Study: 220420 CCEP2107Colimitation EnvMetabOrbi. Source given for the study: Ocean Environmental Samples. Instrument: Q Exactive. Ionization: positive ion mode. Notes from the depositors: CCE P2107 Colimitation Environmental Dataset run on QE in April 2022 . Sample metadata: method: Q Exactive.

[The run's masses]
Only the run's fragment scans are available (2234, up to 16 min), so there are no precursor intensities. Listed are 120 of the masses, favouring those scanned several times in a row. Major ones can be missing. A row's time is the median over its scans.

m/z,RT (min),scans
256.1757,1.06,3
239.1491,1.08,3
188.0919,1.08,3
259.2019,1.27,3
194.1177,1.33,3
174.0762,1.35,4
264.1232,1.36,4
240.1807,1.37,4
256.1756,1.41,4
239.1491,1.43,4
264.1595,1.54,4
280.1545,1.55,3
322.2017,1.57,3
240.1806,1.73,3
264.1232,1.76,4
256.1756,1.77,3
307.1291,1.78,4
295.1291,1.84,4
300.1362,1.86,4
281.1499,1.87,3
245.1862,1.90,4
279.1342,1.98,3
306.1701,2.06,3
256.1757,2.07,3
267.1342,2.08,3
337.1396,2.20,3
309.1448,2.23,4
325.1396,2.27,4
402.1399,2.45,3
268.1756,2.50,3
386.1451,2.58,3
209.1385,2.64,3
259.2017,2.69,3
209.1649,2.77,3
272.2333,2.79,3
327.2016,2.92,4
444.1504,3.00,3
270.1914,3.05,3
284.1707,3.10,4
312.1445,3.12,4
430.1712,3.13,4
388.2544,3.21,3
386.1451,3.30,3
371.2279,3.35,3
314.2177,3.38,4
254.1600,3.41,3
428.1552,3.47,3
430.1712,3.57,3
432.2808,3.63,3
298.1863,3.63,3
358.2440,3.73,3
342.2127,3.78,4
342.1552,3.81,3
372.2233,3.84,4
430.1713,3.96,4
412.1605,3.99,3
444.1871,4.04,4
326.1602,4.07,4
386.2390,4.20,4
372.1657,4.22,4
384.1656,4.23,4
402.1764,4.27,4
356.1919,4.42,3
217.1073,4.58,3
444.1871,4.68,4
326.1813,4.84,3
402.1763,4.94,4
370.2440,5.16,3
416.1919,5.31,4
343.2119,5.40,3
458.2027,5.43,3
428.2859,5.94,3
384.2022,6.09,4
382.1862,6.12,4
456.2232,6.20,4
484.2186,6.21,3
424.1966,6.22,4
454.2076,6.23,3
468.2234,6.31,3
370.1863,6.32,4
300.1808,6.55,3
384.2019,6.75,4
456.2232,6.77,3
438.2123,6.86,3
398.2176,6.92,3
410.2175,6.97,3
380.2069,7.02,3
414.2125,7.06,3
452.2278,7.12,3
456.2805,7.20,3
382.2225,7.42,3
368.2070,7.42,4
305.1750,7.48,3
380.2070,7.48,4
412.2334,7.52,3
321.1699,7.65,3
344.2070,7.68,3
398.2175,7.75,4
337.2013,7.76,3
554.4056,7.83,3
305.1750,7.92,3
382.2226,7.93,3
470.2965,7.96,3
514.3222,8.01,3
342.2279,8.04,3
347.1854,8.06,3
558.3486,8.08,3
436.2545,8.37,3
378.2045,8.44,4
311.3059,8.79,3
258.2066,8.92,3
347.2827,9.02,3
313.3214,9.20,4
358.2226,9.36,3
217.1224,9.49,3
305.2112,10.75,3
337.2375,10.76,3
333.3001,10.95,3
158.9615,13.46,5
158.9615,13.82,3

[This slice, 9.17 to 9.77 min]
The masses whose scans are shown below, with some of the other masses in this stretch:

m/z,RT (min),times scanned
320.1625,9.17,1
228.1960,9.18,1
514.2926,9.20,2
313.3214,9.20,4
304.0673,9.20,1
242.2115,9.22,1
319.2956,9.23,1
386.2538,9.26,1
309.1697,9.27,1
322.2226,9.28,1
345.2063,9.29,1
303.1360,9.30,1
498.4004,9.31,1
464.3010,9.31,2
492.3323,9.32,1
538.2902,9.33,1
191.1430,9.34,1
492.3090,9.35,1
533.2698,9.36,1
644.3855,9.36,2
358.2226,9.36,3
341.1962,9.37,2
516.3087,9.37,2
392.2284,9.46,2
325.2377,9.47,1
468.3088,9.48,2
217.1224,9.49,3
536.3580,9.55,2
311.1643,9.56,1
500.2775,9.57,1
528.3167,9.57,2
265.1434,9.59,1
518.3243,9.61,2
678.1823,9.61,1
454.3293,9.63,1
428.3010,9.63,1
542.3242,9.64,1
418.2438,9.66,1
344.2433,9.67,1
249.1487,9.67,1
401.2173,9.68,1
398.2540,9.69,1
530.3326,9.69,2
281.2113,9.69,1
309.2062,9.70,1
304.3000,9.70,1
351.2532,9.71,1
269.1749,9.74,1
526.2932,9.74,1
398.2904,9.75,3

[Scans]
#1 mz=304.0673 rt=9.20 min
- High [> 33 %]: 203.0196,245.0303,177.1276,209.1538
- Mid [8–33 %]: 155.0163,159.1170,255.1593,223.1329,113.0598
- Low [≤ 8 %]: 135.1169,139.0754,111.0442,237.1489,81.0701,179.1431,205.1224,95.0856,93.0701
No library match. No formula scored well. Small ions: 113.0598 C6H9O2+, 111.0442 C6H7O2+, 81.0701 C6H9+.

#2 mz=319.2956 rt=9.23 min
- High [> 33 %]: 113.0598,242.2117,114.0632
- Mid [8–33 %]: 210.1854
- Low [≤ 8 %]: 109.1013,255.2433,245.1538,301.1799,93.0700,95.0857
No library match. No formula scored well. Small ions: 113.0598 C6H9O2+, 109.1013 C8H13+.

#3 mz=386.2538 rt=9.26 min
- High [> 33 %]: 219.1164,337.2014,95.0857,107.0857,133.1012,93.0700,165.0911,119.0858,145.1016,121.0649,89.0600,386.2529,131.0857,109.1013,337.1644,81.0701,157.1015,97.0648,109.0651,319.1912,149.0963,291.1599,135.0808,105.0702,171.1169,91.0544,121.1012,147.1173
Best ion formula, uncertain: C20H36NO6+. (p = 0.84).
Fragment ions: 386.2529 = C20H36NO6+ precursor; 337.2014 = C19H29O5+; 319.1912 = C19H27O4+; 291.1599 = C17H23O4+; 171.1169 = C13H15+; 165.0911 = C10H13O2+; 157.1015 = C12H13+; 149.0963 = C10H13O+; 147.1173 = C11H15+; 145.1016 = C11H13+; 135.0808 = C9H11O+; 133.1012 = C10H13+; 131.0857 = C10H11+; 121.1012 = C9H13+; 121.0649 = C8H9O+; 119.0858 = C9H11+; 109.1013 = C8H13+; 109.0651 = C7H9O+; 107.0857 = C8H11+; 105.0702 = C8H9+; 97.0648 = C6H9O+; 95.0857 = C7H11+; 93.0700 = C7H9+; 91.0544 = C7H7+; 89.0600 = C4H9O2+; 81.0701 = C6H9+

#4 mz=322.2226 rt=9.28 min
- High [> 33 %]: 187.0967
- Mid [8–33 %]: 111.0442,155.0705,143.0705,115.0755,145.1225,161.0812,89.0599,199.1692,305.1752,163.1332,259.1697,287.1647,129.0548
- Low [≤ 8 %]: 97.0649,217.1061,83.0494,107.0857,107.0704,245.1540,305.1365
Ion C15H32NO6+, likely [M+NH4]+ of C15H28O6; structure open. (p = 0.98). Likely class: Fatty Acyls.
Fragment ions: 199.1692 = C12H23O2+ loss of C3H9NO4; 163.1332 = C8H19O3+ loss of C7H13NO3; 161.0812 = C7H13O4+ loss of C8H19NO2; 155.0705 = C8H11O3+; 145.1225 = C8H17O2+ loss of C7H15NO4; 143.0705 = C7H11O3+; 129.0548 = C6H9O3+; 115.0755 = C6H11O2+; 111.0442 = C6H7O2+; 107.0857 = C8H11+; 107.0704 = C4H11O3+; 97.0649 = C6H9O+; 89.0599 = C4H9O2+; 83.0494 = C5H7O+

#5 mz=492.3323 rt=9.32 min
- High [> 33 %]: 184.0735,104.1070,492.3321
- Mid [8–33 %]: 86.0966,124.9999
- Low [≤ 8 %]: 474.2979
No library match. Ranked ion formulas (unconfirmed): C28H46NO6+ 0.88. If C28H46NO6+: peaks explained: 104.1070 C5H14NO+, 86.0966 C5H12N+.

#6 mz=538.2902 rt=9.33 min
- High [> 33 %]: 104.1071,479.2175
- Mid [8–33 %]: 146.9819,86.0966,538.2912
A weak lead: LPC 18:4, C26H46NO7P, [M+Na]+. (p = 0.59).
Fragment ions: 538.2912 = C26H46NNaO7P+ precursor; 479.2175 = C23H37NaO7P+ loss of C3H9N; 146.9819 = C2H5NaO4P+; 104.1071 = C5H14NO+; 86.0966 = C5H12N+

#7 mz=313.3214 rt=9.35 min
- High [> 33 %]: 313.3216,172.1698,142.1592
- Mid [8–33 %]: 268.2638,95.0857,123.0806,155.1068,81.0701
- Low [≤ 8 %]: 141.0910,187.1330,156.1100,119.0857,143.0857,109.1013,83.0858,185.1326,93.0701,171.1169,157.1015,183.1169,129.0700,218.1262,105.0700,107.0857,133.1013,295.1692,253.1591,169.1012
Ion C19H41N2O+, likely [M+H]+ of C19H40N2O; structure open. (p = 0.84).
Fragment ions: 313.3216 = C19H41N2O+ precursor; 268.2638 = C17H34NO+ loss of C2H7N; 172.1698 = C10H22NO+ loss of C9H19N; 142.1592 = C9H20N+ loss of C10H21NO; 133.1013 = C10H13+; 123.0806 = C8H11O+; 119.0857 = C9H11+; 109.1013 = C8H13+; 107.0857 = C8H11+; 105.0700 = C8H9+; 95.0857 = C7H11+; 93.0701 = C7H9+; 83.0858 = C6H11+; 81.0701 = C6H9+

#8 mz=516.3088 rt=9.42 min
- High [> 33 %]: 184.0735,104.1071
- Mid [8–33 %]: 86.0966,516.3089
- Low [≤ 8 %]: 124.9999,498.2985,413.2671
Comes out with scan 6, and the two masses fit one molecule, C26H46NO7P, as [M+Na]+ there and [M+H]+ here. lysophosphatidylcholine; LPC 18:4; C26H46NO7P; [M+H]+. Double-bond position and branching are not determined.
Fragment ions: 516.3089 = C26H47NO7P+ precursor; 498.2985 = C26H45NO6P+ loss of H2O; 413.2671 = C19H42O7P+ loss of C7H5N; 184.0735 = C5H15NO4P+; 124.9999 = C2H6O4P+; 104.1071 = C5H14NO+; 86.0966 = C5H12N+

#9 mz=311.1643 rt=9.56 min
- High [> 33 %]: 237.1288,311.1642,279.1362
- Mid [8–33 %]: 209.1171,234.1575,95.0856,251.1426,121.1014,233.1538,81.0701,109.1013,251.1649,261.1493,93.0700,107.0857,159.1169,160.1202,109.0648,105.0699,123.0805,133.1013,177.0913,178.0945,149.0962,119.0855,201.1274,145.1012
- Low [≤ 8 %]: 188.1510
Ion formula C20H23O3+; adduct and structure open.

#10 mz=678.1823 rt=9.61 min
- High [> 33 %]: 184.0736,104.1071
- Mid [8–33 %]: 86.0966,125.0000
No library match. No formula scored well. Small ions: 104.1071 C5H14NO+, 86.0966 C5H12N+.

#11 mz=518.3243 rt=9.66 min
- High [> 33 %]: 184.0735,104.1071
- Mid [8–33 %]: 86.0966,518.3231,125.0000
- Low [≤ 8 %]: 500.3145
[M+H]+ of LPC 18:3, C26H48NO7P (rule-based lipid annotation).
Fragment ions: 518.3231 = C26H49NO7P+ precursor; 500.3145 = C26H47NO6P+ loss of H2O; 184.0735 = C5H15NO4P+; 125.0000 = C2H6O4P+; 104.1071 = C5H14NO+; 86.0966 = C5H12N+

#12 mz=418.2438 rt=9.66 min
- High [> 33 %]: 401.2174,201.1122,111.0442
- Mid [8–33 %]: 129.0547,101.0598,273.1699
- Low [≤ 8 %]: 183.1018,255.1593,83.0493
Ion formula C20H36NO8+; adduct and structure open. (p = 1.00).
Fragment ions: 401.2174 = C20H33O8+ loss of NH3; 273.1699 = C14H25O5+ loss of C6H11NO3; 255.1593 = C14H23O4+ loss of C6H13NO4; 201.1122 = C10H17O4+; 183.1018 = C10H15O3+; 129.0547 = C6H9O3+; 111.0442 = C6H7O2+; 101.0598 = C5H9O2+; 83.0493 = C5H7O+

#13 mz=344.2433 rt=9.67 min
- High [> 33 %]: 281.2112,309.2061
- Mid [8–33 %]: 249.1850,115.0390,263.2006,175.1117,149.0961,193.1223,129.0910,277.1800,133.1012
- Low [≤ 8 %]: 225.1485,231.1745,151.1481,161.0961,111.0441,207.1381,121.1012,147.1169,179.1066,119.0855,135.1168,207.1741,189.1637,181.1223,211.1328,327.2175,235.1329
Ion formula C18H34NO5+; adduct and structure open. (p = 1.00).
Fragment ions: 327.2175 = C18H31O5+ loss of NH3; 309.2061 = C18H29O4+ loss of H2O + NH3; 281.2112 = C17H29O3+ loss of CH5NO2; 277.1800 = C17H25O3+; 263.2006 = C17H27O2+; 249.1850 = C16H25O2+; 231.1745 = C16H23O+; 225.1485 = C13H21O3+ loss of C5H13NO2; 211.1328 = C12H19O3+ loss of C6H15NO2; 207.1741 = C14H23O+ loss of C4H11NO4; 189.1637 = C14H21+; 181.1223 = C11H17O2+ loss of C7H17NO3; 179.1066 = C11H15O2+; 175.1117 = C12H15O+; 161.0961 = C11H13O+; 151.1481 = C11H19+ loss of C7H15NO5; 149.0961 = C10H13O+; 147.1169 = C11H15+; 135.1168 = C10H15+; 133.1012 = C10H13+; 129.0910 = C7H13O2+; 121.1012 = C9H13+; 119.0855 = C9H11+; 115.0390 = C5H7O3+; 111.0441 = C6H7O2+

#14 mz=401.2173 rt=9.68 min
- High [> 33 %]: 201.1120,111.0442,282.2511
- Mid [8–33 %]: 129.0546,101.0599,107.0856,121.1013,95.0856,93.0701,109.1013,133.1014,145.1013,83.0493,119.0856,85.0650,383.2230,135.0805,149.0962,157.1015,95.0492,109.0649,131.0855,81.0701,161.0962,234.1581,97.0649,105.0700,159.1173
The ion at 201.1120 would be the monomer if this is a proton-bound dimer. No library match. No formula scored well. Small ions: 159.1173 C12H15+, 157.1015 C12H13+, 149.0962 C10H13O+, 145.1013 C11H13+, 135.0805 C9H11O+, 133.1014 C10H13+, 131.0855 C10H11+, 129.0546 C6H9O3+, 121.1013 C9H13+, 119.0856 C9H11+, 111.0442 C6H7O2+, 109.1013 C8H13+, 109.0649 C7H9O+, 107.0856 C8H11+, 105.0700 C8H9+, 101.0599 C5H9O2+, 97.0649 C6H9O+, 95.0856 C7H11+, 95.0492 C6H7O+, 93.0701 C7H9+, 85.0650 C5H9O+, 83.0493 C5H7O+, 81.0701 C6H9+.

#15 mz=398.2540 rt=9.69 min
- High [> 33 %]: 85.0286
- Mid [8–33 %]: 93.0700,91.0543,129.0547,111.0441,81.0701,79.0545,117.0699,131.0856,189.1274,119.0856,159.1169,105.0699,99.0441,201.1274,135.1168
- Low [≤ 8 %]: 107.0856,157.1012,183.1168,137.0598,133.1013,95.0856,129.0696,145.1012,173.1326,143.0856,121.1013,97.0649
Ion formula C21H36NO6+; adduct and structure open. (p = 0.98).
Fragment ions: 201.1274 = C14H17O+; 189.1274 = C13H17O+; 183.1168 = C14H15+; 173.1326 = C13H17+; 159.1169 = C12H15+; 157.1012 = C12H13+; 145.1012 = C11H13+; 143.0856 = C11H11+; 137.0598 = C8H9O2+; 135.1168 = C10H15+; 133.1013 = C10H13+; 131.0856 = C10H11+; 129.0696 = C10H9+; 129.0547 = C6H9O3+; 121.1013 = C9H13+; 119.0856 = C9H11+; 117.0699 = C9H9+; 111.0441 = C6H7O2+; 107.0856 = C8H11+; 105.0699 = C8H9+; 99.0441 = C5H7O2+; 97.0649 = C6H9O+; 95.0856 = C7H11+; 93.0700 = C7H9+; 91.0543 = C7H7+; 85.0286 = C4H5O2+; 81.0701 = C6H9+; 79.0545 = C6H7+

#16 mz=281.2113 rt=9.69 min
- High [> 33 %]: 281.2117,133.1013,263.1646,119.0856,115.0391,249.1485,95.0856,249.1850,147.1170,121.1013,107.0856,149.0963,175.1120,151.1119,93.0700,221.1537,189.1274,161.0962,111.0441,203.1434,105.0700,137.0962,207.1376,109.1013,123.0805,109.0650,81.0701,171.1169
Ion formula C17H29O3+; adduct and structure open. (p = 1.00).
Fragment ions: 281.2117 = C17H29O3+ precursor; 249.1850 = C16H25O2+ loss of CH4O; 221.1537 = C14H21O2+ loss of C3H8O; 207.1376 = C13H19O2+ loss of C4H10O; 203.1434 = C14H19O+; 151.1119 = C10H15O+ loss of C7H14O2; 149.0963 = C10H13O+ loss of C7H16O2; 147.1170 = C11H15+ loss of C6H14O3; 137.0962 = C9H13O+ loss of C8H16O2; 133.1013 = C10H13+ loss of C7H16O3; 123.0805 = C8H11O+ loss of C9H18O2; 121.1013 = C9H13+ loss of C8H16O3; 119.0856 = C9H11+ loss of C8H18O3; 115.0391 = C5H7O3+ loss of C12H22; 111.0441 = C6H7O2+ loss of C11H22O; 109.1013 = C8H13+ loss of C9H16O3; 109.0650 = C7H9O+ loss of C10H20O2; 107.0856 = C8H11+ loss of C9H18O3; 105.0700 = C8H9+ loss of C9H20O3; 95.0856 = C7H11+ loss of C10H18O3; 93.0700 = C7H9+ loss of C10H20O3; 81.0701 = C6H9+

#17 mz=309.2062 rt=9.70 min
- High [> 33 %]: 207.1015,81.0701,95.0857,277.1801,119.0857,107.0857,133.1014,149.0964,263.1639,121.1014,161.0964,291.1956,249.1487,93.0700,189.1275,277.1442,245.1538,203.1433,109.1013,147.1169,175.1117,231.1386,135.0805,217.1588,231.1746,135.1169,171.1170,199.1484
Ion formula C18H29O4+; adduct and structure open. (p = 0.99).
Fragment ions: 291.1956 = C18H27O3+ loss of H2O; 277.1801 = C17H25O3+ loss of CH4O; 263.1639 = C16H23O3+ loss of C2H6O; 249.1487 = C15H21O3+ loss of C3H8O; 245.1538 = C16H21O2+; 231.1746 = C16H23O+ loss of C2H6O3; 231.1386 = C15H19O2+; 217.1588 = C15H21O+ loss of C3H8O3; 207.1015 = C12H15O3+ loss of C6H14O; 203.1433 = C14H19O+ loss of C4H10O3; 199.1484 = C15H19+; 189.1275 = C13H17O+ loss of C5H12O3; 175.1117 = C12H15O+ loss of C6H14O3; 161.0964 = C11H13O+ loss of C7H16O3; 149.0964 = C10H13O+ loss of C8H16O3; 147.1169 = C11H15+ loss of C7H14O4; 135.1169 = C10H15+ loss of C8H14O4; 135.0805 = C9H11O+ loss of C9H18O3; 133.1014 = C10H13+ loss of C8H16O4; 121.1014 = C9H13+ loss of C9H16O4; 119.0857 = C9H11+ loss of C9H18O4; 109.1013 = C8H13+; 107.0857 = C8H11+; 95.0857 = C7H11+; 93.0700 = C7H9+; 81.0701 = C6H9+

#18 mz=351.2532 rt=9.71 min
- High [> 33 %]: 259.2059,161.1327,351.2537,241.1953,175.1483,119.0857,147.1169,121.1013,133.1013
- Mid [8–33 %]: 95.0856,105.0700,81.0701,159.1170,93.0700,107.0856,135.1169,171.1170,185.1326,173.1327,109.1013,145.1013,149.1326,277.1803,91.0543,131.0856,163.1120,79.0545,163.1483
Ion formula C21H35O4+; adduct and structure open. (p = 1.00).
Fragment ions: 351.2537 = C21H35O4+ precursor; 277.1803 = C17H25O3+ loss of C4H10O; 259.2059 = C18H27O+ loss of C3H8O3; 241.1953 = C18H25+; 185.1326 = C14H17+; 175.1483 = C13H19+ loss of C8H16O4; 173.1327 = C13H17+ loss of C8H18O4; 171.1170 = C13H15+; 163.1483 = C12H19+ loss of C9H16O4; 163.1120 = C11H15O+ loss of C10H20O3; 161.1327 = C12H17+ loss of C9H18O4; 159.1170 = C12H15+ loss of C9H20O4; 149.1326 = C11H17+; 147.1169 = C11H15+; 145.1013 = C11H13+; 135.1169 = C10H15+; 133.1013 = C10H13+; 131.0856 = C10H11+; 121.1013 = C9H13+; 119.0857 = C9H11+; 109.1013 = C8H13+; 107.0856 = C8H11+; 105.0700 = C8H9+; 95.0856 = C7H11+; 93.0700 = C7H9+; 91.0543 = C7H7+; 81.0701 = C6H9+; 79.0545 = C6H7+

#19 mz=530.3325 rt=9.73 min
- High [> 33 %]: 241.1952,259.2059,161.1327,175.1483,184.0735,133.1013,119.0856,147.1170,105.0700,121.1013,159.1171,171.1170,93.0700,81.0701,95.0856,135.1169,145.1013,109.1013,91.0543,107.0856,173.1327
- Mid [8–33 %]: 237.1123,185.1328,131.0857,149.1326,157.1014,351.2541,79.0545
Precursor ion composition C27H48NO9+; no structure assigned.
Fragment ions: 351.2541 = C21H35O4+ loss of C6H13NO5; 259.2059 = C18H27O+; 241.1952 = C18H25+; 237.1123 = C13H17O4+; 185.1328 = C14H17+; 175.1483 = C13H19+; 173.1327 = C13H17+; 171.1170 = C13H15+; 161.1327 = C12H17+; 159.1171 = C12H15+; 157.1014 = C12H13+; 149.1326 = C11H17+; 147.1170 = C11H15+; 145.1013 = C11H13+; 135.1169 = C10H15+; 133.1013 = C10H13+; 131.0857 = C10H11+; 121.1013 = C9H13+; 119.0856 = C9H11+; 109.1013 = C8H13+; 107.0856 = C8H11+; 105.0700 = C8H9+; 95.0856 = C7H11+; 93.0700 = C7H9+; 91.0543 = C7H7+; 81.0701 = C6H9+; 79.0545 = C6H7+

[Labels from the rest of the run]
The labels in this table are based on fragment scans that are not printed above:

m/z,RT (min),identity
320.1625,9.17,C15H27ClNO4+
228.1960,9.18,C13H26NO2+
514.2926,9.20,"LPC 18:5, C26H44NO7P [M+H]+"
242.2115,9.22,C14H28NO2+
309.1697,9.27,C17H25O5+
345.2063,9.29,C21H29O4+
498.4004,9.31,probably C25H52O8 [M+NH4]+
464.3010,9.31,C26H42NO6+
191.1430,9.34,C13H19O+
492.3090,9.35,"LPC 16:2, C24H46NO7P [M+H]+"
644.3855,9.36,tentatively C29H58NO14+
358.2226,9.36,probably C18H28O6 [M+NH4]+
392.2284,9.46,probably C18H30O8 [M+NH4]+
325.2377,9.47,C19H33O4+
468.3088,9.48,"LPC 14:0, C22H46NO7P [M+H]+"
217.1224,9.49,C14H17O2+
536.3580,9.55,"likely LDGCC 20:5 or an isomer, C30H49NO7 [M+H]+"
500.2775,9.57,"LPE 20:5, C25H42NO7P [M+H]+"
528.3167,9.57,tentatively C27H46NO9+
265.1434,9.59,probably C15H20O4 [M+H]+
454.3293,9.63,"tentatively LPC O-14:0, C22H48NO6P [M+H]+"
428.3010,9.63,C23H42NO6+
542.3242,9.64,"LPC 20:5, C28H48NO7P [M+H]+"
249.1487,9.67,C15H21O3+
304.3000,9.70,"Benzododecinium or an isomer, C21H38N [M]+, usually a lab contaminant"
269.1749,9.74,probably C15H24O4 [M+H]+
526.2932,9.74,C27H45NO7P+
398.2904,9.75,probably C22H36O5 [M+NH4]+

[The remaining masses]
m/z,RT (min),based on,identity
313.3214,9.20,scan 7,probably C19H40N2O [M+H]+
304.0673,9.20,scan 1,unknown
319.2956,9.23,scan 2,unknown
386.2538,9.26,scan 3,tentatively C20H36NO6+
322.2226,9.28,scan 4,probably C15H28O6 [M+NH4]+
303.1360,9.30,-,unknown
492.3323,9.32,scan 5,unknown
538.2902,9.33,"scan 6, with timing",probably [M+Na]+ of the molecule that gives 516.3087 (LPC 18:4)
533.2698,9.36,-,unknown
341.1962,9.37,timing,probably [M+H]+ of the molecule that gives 358.2226 (C18H28O6)
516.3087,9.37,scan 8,"LPC 18:4, C26H46NO7P [M+H]+"
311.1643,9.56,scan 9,probably C20H23O3+
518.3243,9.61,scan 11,"LPC 18:3, C26H48NO7P [M+H]+"
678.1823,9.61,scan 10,unknown
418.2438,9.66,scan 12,C20H36NO8+
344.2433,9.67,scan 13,C18H34NO5+
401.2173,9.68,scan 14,unknown
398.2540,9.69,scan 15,C21H36NO6+
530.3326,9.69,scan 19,C27H48NO9+
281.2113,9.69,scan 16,C17H29O3+
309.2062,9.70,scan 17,C18H29O4+
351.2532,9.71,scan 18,C21H35O4+

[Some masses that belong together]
- At 9.36 min, 2 masses probably come from one molecule, C18H28O6: 358.2226 [M+NH4]+ and 341.1962 [M+H]+.
- At 9.37 min, 2 masses probably come from one molecule, LPC 18:4 (C26H46NO7P): 516.3087 [M+H]+ and 538.2902 [M+Na]+.